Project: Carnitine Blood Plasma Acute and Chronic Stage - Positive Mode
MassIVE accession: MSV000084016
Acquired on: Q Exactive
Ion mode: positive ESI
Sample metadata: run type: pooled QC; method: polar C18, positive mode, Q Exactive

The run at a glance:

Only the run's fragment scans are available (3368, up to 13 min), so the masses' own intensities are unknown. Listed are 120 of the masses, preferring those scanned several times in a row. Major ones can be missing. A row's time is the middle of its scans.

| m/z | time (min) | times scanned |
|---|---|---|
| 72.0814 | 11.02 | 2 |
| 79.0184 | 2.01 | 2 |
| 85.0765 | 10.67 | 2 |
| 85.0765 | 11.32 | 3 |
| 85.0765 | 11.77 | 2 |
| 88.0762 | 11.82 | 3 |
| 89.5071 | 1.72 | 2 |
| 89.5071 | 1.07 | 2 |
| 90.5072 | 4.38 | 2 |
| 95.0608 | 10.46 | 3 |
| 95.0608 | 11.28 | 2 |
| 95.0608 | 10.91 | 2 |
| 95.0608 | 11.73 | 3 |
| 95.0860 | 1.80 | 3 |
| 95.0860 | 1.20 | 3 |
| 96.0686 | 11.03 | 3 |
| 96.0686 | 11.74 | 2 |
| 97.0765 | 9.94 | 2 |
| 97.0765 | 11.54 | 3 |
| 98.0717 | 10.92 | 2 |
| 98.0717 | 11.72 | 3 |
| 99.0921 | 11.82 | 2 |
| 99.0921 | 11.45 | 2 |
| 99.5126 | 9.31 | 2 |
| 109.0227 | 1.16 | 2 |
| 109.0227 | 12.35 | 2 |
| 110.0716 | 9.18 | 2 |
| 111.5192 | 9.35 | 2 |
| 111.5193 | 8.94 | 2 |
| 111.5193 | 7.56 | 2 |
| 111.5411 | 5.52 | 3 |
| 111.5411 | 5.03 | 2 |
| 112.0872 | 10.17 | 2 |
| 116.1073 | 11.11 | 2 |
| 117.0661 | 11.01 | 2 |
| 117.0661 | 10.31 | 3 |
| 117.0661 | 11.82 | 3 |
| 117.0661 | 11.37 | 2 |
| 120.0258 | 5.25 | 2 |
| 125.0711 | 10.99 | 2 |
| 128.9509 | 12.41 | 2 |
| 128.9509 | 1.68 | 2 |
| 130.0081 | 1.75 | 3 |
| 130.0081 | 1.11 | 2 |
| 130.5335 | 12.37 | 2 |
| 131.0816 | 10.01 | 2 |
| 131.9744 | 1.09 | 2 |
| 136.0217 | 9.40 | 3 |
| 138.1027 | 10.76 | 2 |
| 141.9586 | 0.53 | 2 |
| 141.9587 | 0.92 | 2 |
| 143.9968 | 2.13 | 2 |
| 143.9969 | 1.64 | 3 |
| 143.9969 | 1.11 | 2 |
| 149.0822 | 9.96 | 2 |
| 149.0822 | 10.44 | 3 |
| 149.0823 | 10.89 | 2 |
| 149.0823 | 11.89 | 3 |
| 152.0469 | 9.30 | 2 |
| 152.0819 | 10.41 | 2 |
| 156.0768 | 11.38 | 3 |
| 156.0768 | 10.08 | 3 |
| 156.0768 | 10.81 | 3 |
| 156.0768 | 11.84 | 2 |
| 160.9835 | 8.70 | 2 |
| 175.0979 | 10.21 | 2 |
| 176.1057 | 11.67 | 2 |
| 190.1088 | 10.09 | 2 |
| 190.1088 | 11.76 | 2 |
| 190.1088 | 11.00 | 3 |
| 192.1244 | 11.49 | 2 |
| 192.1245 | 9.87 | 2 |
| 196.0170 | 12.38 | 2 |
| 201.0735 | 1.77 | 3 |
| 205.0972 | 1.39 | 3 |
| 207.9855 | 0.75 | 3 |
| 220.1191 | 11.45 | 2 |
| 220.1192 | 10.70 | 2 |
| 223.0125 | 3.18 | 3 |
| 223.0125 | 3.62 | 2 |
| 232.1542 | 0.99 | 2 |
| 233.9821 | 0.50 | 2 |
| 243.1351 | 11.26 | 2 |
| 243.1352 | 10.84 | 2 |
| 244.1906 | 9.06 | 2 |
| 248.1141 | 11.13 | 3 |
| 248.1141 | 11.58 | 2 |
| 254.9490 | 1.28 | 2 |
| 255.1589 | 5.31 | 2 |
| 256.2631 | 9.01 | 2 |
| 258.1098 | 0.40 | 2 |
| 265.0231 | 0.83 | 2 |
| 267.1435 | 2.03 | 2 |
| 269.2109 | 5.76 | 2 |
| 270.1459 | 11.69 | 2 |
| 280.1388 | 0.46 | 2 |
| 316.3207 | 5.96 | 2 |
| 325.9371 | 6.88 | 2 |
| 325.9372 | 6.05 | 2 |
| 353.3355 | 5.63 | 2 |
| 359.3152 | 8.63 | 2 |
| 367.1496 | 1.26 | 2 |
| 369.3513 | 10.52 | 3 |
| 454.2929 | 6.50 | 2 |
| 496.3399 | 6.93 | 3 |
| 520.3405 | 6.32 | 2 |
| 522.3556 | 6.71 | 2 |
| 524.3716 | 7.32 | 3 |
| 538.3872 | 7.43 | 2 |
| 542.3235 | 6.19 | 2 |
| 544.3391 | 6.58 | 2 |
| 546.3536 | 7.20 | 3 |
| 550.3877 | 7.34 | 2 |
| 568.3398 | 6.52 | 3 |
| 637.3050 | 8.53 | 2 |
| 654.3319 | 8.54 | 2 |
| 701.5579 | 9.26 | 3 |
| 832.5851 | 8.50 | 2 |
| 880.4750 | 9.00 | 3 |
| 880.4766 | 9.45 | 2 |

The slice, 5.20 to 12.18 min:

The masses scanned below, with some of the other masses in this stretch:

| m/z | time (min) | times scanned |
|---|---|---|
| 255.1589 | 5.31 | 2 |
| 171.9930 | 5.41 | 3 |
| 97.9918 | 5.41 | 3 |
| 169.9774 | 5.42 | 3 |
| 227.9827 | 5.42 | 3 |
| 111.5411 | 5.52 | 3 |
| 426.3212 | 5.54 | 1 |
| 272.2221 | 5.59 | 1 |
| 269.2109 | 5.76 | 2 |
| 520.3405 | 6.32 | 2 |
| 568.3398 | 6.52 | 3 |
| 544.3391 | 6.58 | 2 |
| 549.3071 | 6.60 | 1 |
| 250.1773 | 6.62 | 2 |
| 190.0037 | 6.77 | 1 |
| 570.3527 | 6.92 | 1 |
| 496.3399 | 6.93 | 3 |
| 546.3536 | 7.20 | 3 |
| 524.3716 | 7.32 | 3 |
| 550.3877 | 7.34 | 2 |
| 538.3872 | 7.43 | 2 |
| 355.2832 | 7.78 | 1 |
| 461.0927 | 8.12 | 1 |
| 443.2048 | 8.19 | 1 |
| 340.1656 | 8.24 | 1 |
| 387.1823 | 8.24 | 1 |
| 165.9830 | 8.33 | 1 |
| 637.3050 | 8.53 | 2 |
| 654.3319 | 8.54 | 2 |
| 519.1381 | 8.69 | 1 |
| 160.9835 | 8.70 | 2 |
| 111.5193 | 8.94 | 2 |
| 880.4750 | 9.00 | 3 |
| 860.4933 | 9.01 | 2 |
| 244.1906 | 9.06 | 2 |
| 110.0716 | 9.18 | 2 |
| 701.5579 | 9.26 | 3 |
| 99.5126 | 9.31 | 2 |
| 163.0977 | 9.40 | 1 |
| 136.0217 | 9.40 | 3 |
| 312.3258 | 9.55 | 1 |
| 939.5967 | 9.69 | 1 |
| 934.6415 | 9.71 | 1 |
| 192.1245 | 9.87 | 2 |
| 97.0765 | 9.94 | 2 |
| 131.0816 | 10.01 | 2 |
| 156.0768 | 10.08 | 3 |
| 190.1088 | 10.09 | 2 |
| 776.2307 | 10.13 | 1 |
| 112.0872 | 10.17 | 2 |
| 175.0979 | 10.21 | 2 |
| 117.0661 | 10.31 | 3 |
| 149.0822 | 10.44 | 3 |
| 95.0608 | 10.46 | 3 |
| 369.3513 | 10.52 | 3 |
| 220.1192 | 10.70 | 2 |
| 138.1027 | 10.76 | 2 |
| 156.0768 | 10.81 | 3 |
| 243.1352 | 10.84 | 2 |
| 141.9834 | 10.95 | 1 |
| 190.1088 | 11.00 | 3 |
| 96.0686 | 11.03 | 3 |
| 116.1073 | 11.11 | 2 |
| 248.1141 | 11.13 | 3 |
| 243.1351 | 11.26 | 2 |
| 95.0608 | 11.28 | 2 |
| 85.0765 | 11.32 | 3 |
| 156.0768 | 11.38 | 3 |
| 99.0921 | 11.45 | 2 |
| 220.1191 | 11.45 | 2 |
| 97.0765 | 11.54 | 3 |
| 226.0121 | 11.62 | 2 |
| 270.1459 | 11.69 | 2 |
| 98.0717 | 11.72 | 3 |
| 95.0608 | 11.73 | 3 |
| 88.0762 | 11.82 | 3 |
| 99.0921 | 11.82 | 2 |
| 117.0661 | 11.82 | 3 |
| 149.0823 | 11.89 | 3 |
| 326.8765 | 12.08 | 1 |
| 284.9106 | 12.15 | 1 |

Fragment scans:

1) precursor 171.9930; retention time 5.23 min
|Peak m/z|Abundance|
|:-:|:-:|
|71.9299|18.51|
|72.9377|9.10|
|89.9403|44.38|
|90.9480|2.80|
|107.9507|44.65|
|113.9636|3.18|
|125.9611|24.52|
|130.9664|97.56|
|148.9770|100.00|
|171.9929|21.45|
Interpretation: Reads as inorganic or metal-containing ion.

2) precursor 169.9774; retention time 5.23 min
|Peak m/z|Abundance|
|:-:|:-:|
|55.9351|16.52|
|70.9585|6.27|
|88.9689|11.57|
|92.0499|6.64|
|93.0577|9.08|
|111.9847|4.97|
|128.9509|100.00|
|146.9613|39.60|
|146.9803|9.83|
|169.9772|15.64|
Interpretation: Reads as inorganic or metal-containing ion.

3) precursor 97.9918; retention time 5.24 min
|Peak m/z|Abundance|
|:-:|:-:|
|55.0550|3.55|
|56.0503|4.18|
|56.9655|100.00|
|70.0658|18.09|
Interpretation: Reads as inorganic or metal-containing ion.

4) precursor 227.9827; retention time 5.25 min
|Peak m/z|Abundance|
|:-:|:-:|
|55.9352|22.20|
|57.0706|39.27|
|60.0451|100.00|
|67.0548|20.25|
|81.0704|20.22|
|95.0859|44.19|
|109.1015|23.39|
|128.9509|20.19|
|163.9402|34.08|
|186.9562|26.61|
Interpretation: Reads as inorganic or metal-containing ion. This scan alone may not settle the call.

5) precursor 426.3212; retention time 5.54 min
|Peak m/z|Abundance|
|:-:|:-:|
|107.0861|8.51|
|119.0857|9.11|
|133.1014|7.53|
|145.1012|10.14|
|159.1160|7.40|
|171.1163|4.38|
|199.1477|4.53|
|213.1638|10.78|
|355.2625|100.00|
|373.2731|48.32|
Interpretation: Putatively cholic acid (C24H40O5, [M+NH4]+): OC1CC2C(C(O)CC3CC(O)CCC32C)C2CCC(C(C)CCC(=O)O)C12C.
Peaks: 373.2731 = C24H37O3+ (2 H2O + NH3 lost) | 355.2625 = C24H35O2+ | 213.1638 = C16H21+ | 199.1477 = C15H19+ | 171.1163 = C13H15+ | 145.1012 = C11H13+ | 133.1014 = C10H13+ | 119.0857 = C9H11+ | 107.0861 = C8H11+

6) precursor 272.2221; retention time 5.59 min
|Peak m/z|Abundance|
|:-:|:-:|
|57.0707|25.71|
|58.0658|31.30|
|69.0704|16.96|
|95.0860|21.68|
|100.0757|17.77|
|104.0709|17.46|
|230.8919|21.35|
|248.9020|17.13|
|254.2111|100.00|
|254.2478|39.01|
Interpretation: Composition C15H30NO3+; not identified further.
Peaks: 254.2111 = C15H28NO2+ (H2O lost) | 104.0709 = C4H10NO2+ (C11H20O lost) | 100.0757 = C5H10NO+ (C10H20O2 lost) | 95.0860 = C7H11+ (C8H19NO3 lost) | 69.0704 = C5H9+ | 58.0658 = C3H8N+ | 57.0707 = C4H9+

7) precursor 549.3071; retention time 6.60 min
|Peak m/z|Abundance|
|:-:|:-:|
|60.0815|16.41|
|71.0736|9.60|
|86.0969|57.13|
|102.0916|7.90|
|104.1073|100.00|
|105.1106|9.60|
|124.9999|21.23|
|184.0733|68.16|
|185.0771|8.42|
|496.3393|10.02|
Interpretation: Fragments with one fitting formula: 104.1073 C5H14NO+, 102.0916 C5H12NO+, 86.0969 C5H12N+, 60.0815 C3H10N+. Often a marker: 104.1073 (choline); isomers are possible.

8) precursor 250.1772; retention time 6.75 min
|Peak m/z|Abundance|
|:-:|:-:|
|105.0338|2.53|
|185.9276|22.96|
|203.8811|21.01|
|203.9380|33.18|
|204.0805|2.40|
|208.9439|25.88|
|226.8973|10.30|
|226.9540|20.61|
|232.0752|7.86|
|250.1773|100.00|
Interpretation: Reads as inorganic or metal-containing ion.

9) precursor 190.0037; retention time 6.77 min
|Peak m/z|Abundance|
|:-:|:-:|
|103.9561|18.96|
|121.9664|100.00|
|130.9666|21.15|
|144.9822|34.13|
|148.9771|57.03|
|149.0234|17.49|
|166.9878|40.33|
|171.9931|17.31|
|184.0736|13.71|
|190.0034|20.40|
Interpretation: Reads as inorganic or metal-containing ion.

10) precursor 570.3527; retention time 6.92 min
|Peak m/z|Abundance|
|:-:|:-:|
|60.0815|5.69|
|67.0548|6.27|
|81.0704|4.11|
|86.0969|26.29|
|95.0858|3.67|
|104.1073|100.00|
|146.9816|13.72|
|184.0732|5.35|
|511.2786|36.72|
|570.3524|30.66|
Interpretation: C28H54NNaO7P+; most likely C28H54NO7P as [M+Na]+. No structure assigned.
Peaks: 570.3524 = C28H54NNaO7P+ precursor | 511.2786 = C25H45NaO7P+ (C3H9N lost) | 146.9816 = C2H5NaO4P+ | 104.1073 = C5H14NO+ | 86.0969 = C5H12N+ | 81.0704 = C6H9+ | 67.0548 = C5H7+ | 60.0815 = C3H10N+

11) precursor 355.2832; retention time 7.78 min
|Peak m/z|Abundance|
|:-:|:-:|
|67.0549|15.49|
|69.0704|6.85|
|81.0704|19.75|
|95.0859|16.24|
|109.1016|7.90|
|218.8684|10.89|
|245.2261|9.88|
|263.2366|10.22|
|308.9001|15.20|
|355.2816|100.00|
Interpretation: Tentative: MG 18:2 (C21H38O4, [M+H]+). Double-bond position and branching are not determined.
Peaks: 355.2816 = C21H39O4+ precursor | 263.2366 = C18H31O+ (C3H8O3 lost) | 245.2261 = C18H29+ | 109.1016 = C8H13+ | 95.0859 = C7H11+ | 81.0704 = C6H9+

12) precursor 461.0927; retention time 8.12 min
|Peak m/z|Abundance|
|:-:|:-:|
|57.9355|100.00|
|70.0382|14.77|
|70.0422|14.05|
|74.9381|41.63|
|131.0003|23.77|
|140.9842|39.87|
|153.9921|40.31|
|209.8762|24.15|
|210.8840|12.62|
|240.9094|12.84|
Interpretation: Reads as inorganic or metal-containing ion.

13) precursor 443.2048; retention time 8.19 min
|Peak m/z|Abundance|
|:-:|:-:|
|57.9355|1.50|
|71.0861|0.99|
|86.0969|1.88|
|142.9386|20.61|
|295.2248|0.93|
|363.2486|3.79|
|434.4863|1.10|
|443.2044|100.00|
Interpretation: Mass differences fit SO3 to 363.2486. Fragments with one fitting formula: 86.0969 C5H12N+.

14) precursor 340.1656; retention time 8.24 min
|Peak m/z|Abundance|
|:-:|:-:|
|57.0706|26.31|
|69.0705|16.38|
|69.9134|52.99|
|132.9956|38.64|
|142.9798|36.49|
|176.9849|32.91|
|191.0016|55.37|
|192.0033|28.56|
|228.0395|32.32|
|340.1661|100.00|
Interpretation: Fragments with one fitting formula: 69.0705 C5H9+, 57.0706 C4H9+.

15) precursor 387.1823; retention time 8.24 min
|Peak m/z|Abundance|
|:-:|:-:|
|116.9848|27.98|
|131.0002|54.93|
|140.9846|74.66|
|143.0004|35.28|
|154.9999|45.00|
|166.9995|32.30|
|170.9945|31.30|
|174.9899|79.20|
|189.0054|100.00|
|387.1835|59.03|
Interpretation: Reads as metal adduct ion. This scan alone may not settle the call.

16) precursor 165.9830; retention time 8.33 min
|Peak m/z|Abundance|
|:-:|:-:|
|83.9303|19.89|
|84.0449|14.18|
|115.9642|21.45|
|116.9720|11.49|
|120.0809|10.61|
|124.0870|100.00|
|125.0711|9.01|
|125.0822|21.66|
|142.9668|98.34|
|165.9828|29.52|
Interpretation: Reads as inorganic or metal-containing ion.

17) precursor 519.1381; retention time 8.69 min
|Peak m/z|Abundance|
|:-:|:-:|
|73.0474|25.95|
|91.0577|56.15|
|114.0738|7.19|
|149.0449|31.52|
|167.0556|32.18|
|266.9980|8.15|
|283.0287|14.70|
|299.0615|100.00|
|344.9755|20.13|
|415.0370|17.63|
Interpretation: Reads as siloxane background ion.

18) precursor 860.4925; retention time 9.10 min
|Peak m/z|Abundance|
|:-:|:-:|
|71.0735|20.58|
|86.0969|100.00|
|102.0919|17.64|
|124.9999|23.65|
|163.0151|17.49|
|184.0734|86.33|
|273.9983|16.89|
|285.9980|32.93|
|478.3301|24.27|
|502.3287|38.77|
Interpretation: Fragments with one fitting formula: 102.0919 C5H12NO+, 86.0969 C5H12N+.

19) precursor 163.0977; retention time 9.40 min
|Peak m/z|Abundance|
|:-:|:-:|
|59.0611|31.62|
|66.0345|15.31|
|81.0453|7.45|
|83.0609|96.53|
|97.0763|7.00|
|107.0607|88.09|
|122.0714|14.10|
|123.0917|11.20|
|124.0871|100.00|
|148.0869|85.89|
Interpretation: Ion formula probably C8H11N4+.
Peaks: 124.0871 = C6H10N3+ (C2HN lost) | 123.0917 = C7H11N2+ (CN2 lost) | 122.0714 = C6H8N3+ (C2H3N lost) | 107.0607 = C6H7N2+ (C2H4N2 lost) | 97.0763 = C5H9N2+ (C3H2N2 lost) | 83.0609 = C4H7N2+ (C4H4N2 lost) | 81.0453 = C4H5N2+ (C4H6N2 lost) | 66.0345 = C4H4N+ (C4H7N3 lost) | 59.0611 = C2H7N2+ (C6H4N2 lost)

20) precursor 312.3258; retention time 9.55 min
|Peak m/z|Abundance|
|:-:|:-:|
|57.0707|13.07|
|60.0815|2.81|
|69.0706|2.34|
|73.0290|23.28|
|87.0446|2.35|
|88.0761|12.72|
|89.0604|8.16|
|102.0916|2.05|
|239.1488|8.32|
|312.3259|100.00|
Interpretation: Composition C20H42NO+; not identified further. This scan alone may not settle the call.

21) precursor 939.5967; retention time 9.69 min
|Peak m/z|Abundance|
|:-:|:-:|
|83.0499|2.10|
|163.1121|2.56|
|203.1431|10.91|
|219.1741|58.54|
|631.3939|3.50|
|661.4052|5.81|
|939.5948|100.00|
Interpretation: [M+Na]+ of C56H84O10; best candidate, uncertain: CC(C)(C)c1cc(CCC(=O)OCC(CO)(COC(=O)CCc2cc(C(C)(C)C)c(O)c(C(C)(C)C)c2)COC(=O)CCc2cc(C(C)(C)C)c(O)c(C(C)(C)C)c2)cc(C(C)(C)C)c1O.
Peaks: 939.5948 = C56H84NaO10+ precursor | 219.1741 = C15H23O+ | 203.1431 = C14H19O+ | 163.1121 = C11H15O+
Ranked candidates for C56H84O10 [M+Na]+: CC(C)(C)c1cc(CCC(=O)OCC(CO)(COC(=O)CCc2cc(C(C)(C)C)c(O)c(C(C)(C)C)c2)COC(=O)CCc2cc(C(C)(C)C)c(O)c(C(C)(C)C)c2)cc(C(C)(C)C)c1O 0.68 | not listed 0.32

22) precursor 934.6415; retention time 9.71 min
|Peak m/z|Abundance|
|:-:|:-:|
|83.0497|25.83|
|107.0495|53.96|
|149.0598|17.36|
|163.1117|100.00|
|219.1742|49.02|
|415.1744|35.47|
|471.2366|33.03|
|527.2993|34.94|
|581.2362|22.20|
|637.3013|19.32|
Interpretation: Elutes with scan 21, and together they fit one molecule, C56H84O10, as [M+Na]+ there and [M+NH4]+ here. Likely CC(C)(C)c1cc(CCC(=O)OCC(CO)(COC(=O)CCc2cc(C(C)(C)C)c(O)c(C(C)(C)C)c2)COC(=O)CCc2cc(C(C)(C)C)c(O)c(C(C)(C)C)c2)cc(C(C)(C)C)c1O (C56H84O10, [M+NH4]+).
Peaks: 637.3013 = C36H45O10+ | 527.2993 = C31H43O7+ | 415.1744 = C23H27O7+ | 219.1742 = C15H23O+ (piece *Cc1cc(C(C)(C)C)c(O)c(C(C)(C)C)c1) | 163.1117 = C11H15O+ | 149.0598 = C9H9O2+ | 107.0495 = C7H7O+ hydroxybenzyl | 83.0497 = C5H7O+
Ranked candidates for C56H84O10 [M+NH4]+: CC(C)(C)c1cc(CCC(=O)OCC(CO)(COC(=O)CCc2cc(C(C)(C)C)c(O)c(C(C)(C)C)c2)COC(=O)CCc2cc(C(C)(C)C)c(O)c(C(C)(C)C)c2)cc(C(C)(C)C)c1O 0.75 | not listed 0.25

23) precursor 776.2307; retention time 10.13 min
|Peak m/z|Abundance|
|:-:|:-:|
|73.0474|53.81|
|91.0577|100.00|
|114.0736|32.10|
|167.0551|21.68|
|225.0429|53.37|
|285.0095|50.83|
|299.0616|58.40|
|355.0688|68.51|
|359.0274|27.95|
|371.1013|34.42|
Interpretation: Reads as siloxane background ion.

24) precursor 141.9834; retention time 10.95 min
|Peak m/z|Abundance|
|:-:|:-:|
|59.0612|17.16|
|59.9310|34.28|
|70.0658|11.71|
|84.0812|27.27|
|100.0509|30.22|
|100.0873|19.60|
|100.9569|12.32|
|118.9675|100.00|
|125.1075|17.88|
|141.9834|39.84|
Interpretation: No confident match or formula.

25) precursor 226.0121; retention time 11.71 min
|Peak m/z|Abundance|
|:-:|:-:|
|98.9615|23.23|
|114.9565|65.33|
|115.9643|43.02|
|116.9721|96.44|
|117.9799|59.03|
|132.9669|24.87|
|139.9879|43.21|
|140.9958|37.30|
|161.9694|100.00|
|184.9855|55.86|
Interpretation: Reads as inorganic or metal-containing ion.

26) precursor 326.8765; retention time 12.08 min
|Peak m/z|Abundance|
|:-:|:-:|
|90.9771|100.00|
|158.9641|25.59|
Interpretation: Reads as salt cluster ion (C2H6O6Cl2Na4K+).

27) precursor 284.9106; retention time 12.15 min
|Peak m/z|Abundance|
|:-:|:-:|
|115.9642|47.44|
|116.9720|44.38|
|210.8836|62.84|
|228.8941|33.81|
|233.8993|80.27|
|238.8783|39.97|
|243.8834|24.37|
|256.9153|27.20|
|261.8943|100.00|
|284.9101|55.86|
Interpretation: Reads as inorganic or metal-containing ion.

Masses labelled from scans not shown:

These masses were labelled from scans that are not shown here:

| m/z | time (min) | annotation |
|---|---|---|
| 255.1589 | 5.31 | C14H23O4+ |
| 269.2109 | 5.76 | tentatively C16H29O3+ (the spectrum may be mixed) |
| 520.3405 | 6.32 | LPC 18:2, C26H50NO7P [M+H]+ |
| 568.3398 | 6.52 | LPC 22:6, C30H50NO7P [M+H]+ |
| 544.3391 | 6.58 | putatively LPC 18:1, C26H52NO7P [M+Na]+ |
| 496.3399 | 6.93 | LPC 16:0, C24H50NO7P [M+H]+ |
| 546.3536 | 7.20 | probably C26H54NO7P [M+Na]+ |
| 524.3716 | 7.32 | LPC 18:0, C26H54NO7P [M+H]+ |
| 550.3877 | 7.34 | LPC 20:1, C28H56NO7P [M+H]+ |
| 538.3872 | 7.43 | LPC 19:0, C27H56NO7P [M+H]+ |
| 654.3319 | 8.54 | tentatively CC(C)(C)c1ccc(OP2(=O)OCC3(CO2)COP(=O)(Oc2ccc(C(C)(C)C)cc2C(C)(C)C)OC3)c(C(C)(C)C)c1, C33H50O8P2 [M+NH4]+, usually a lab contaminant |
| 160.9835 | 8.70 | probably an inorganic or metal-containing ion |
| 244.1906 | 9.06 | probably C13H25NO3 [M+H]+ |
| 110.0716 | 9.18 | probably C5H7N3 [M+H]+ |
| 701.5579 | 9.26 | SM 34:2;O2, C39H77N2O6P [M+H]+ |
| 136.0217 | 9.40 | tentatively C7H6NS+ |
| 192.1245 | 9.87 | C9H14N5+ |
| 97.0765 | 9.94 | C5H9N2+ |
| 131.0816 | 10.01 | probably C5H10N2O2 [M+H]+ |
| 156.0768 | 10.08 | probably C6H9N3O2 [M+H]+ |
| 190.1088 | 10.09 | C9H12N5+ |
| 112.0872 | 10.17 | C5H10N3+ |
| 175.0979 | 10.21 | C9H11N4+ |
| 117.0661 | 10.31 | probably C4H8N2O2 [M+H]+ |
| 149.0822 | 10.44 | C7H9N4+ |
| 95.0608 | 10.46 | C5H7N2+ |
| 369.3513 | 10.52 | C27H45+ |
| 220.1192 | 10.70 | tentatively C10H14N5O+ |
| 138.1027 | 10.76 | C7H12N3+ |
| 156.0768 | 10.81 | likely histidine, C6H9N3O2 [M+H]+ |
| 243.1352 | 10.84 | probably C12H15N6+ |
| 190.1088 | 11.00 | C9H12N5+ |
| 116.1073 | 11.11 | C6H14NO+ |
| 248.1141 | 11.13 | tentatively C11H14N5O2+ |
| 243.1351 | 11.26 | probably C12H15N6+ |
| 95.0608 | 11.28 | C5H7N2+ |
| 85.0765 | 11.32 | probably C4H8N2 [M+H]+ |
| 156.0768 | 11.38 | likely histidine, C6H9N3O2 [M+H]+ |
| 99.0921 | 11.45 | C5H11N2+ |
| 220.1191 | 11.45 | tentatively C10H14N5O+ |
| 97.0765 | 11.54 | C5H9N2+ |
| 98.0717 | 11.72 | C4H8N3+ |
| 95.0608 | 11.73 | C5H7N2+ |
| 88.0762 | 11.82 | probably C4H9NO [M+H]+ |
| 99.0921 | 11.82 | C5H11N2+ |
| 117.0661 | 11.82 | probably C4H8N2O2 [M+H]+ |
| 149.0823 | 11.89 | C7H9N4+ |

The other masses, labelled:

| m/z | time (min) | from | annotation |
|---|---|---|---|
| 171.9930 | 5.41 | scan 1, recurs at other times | probably an inorganic or metal-containing ion (perhaps background, or a peak's tail) |
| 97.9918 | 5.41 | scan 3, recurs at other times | probably an inorganic or metal-containing ion (perhaps background, or a peak's tail) |
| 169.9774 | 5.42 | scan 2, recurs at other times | probably an inorganic or metal-containing ion (perhaps background, or a peak's tail) |
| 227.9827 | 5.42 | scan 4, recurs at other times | probably an inorganic or metal-containing ion (perhaps background, or a peak's tail) |
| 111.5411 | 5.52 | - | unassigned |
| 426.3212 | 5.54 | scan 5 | putatively cholic acid, C24H40O5 [M+NH4]+ |
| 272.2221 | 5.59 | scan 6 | C15H30NO3+ |
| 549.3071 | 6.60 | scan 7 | unassigned |
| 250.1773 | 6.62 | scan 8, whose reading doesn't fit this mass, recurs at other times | unassigned (perhaps background, or a peak's tail) |
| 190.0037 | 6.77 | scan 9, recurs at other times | probably an inorganic or metal-containing ion (perhaps background, or a peak's tail) |
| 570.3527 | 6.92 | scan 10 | probably C28H54NO7P [M+Na]+ |
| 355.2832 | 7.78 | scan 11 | tentatively MG 18:2 or an isomer, C21H38O4 [M+H]+ |
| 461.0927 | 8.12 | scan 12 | probably an inorganic or metal-containing ion |
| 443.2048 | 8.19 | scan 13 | unassigned |
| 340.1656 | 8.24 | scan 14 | unassigned |
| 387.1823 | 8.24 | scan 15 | probably a metal adduct ion |
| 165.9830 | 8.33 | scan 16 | probably an inorganic or metal-containing ion |
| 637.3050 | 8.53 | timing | probably [M+H]+ of the molecule that gives 654.3319 (C33H50O8P2), usually a lab contaminant |
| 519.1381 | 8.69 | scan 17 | probably a siloxane background ion |
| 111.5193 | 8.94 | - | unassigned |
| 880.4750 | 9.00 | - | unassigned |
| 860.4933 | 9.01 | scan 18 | unassigned |
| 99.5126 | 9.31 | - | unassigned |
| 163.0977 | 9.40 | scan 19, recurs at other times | tentatively C8H11N4+ (perhaps background, or a peak's tail) |
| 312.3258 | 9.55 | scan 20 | probably C20H42NO+ |
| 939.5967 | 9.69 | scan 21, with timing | probably [M+Na]+ of the molecule that gives 934.6415 (C56H84O10), usually a lab contaminant |
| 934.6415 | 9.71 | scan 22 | likely CC(C)(C)c1cc(CCC(=O)OCC(CO)(COC(=O)CCc2cc(C(C)(C)C)c(O)c(C(C)(C)C)c2)COC(=O)CCc2cc(C(C)(C)C)c(O)c(C(C)(C)C)c2)cc(C(C)(C)C)c1O, C56H84O10 [M+NH4]+, usually a lab contaminant |
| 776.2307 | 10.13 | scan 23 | probably a siloxane background ion |
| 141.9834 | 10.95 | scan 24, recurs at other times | unassigned (perhaps background, or a peak's tail) |
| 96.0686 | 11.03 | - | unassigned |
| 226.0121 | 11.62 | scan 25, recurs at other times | probably an inorganic or metal-containing ion (perhaps background, or a peak's tail) |
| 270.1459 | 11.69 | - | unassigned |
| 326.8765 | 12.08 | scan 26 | probably a salt cluster ion |
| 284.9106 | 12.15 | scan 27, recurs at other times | probably an inorganic or metal-containing ion (perhaps background, or a peak's tail) |

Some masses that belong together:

- At 8.54 min, 2 masses probably come from one molecule, tentatively CC(C)(C)c1ccc(OP2(=O)OCC3(CO2)COP(=O)(Oc2ccc(C(C)(C)C)cc2C(C)(C)C)OC3)c(C(C)(C)C)c1 (C33H50O8P2), usually a lab contaminant: 654.3319 [M+NH4]+ and 637.3050 [M+H]+.
- At 9.71 min, 2 masses probably come from one molecule, likely CC(C)(C)c1cc(CCC(=O)OCC(CO)(COC(=O)CCc2cc(C(C)(C)C)c(O)c(C(C)(C)C)c2)COC(=O)CCc2cc(C(C)(C)C)c(O)c(C(C)(C)C)c2)cc(C(C)(C)C)c1O (C56H84O10), usually a lab contaminant: 934.6415 [M+NH4]+ and 939.5967 [M+Na]+.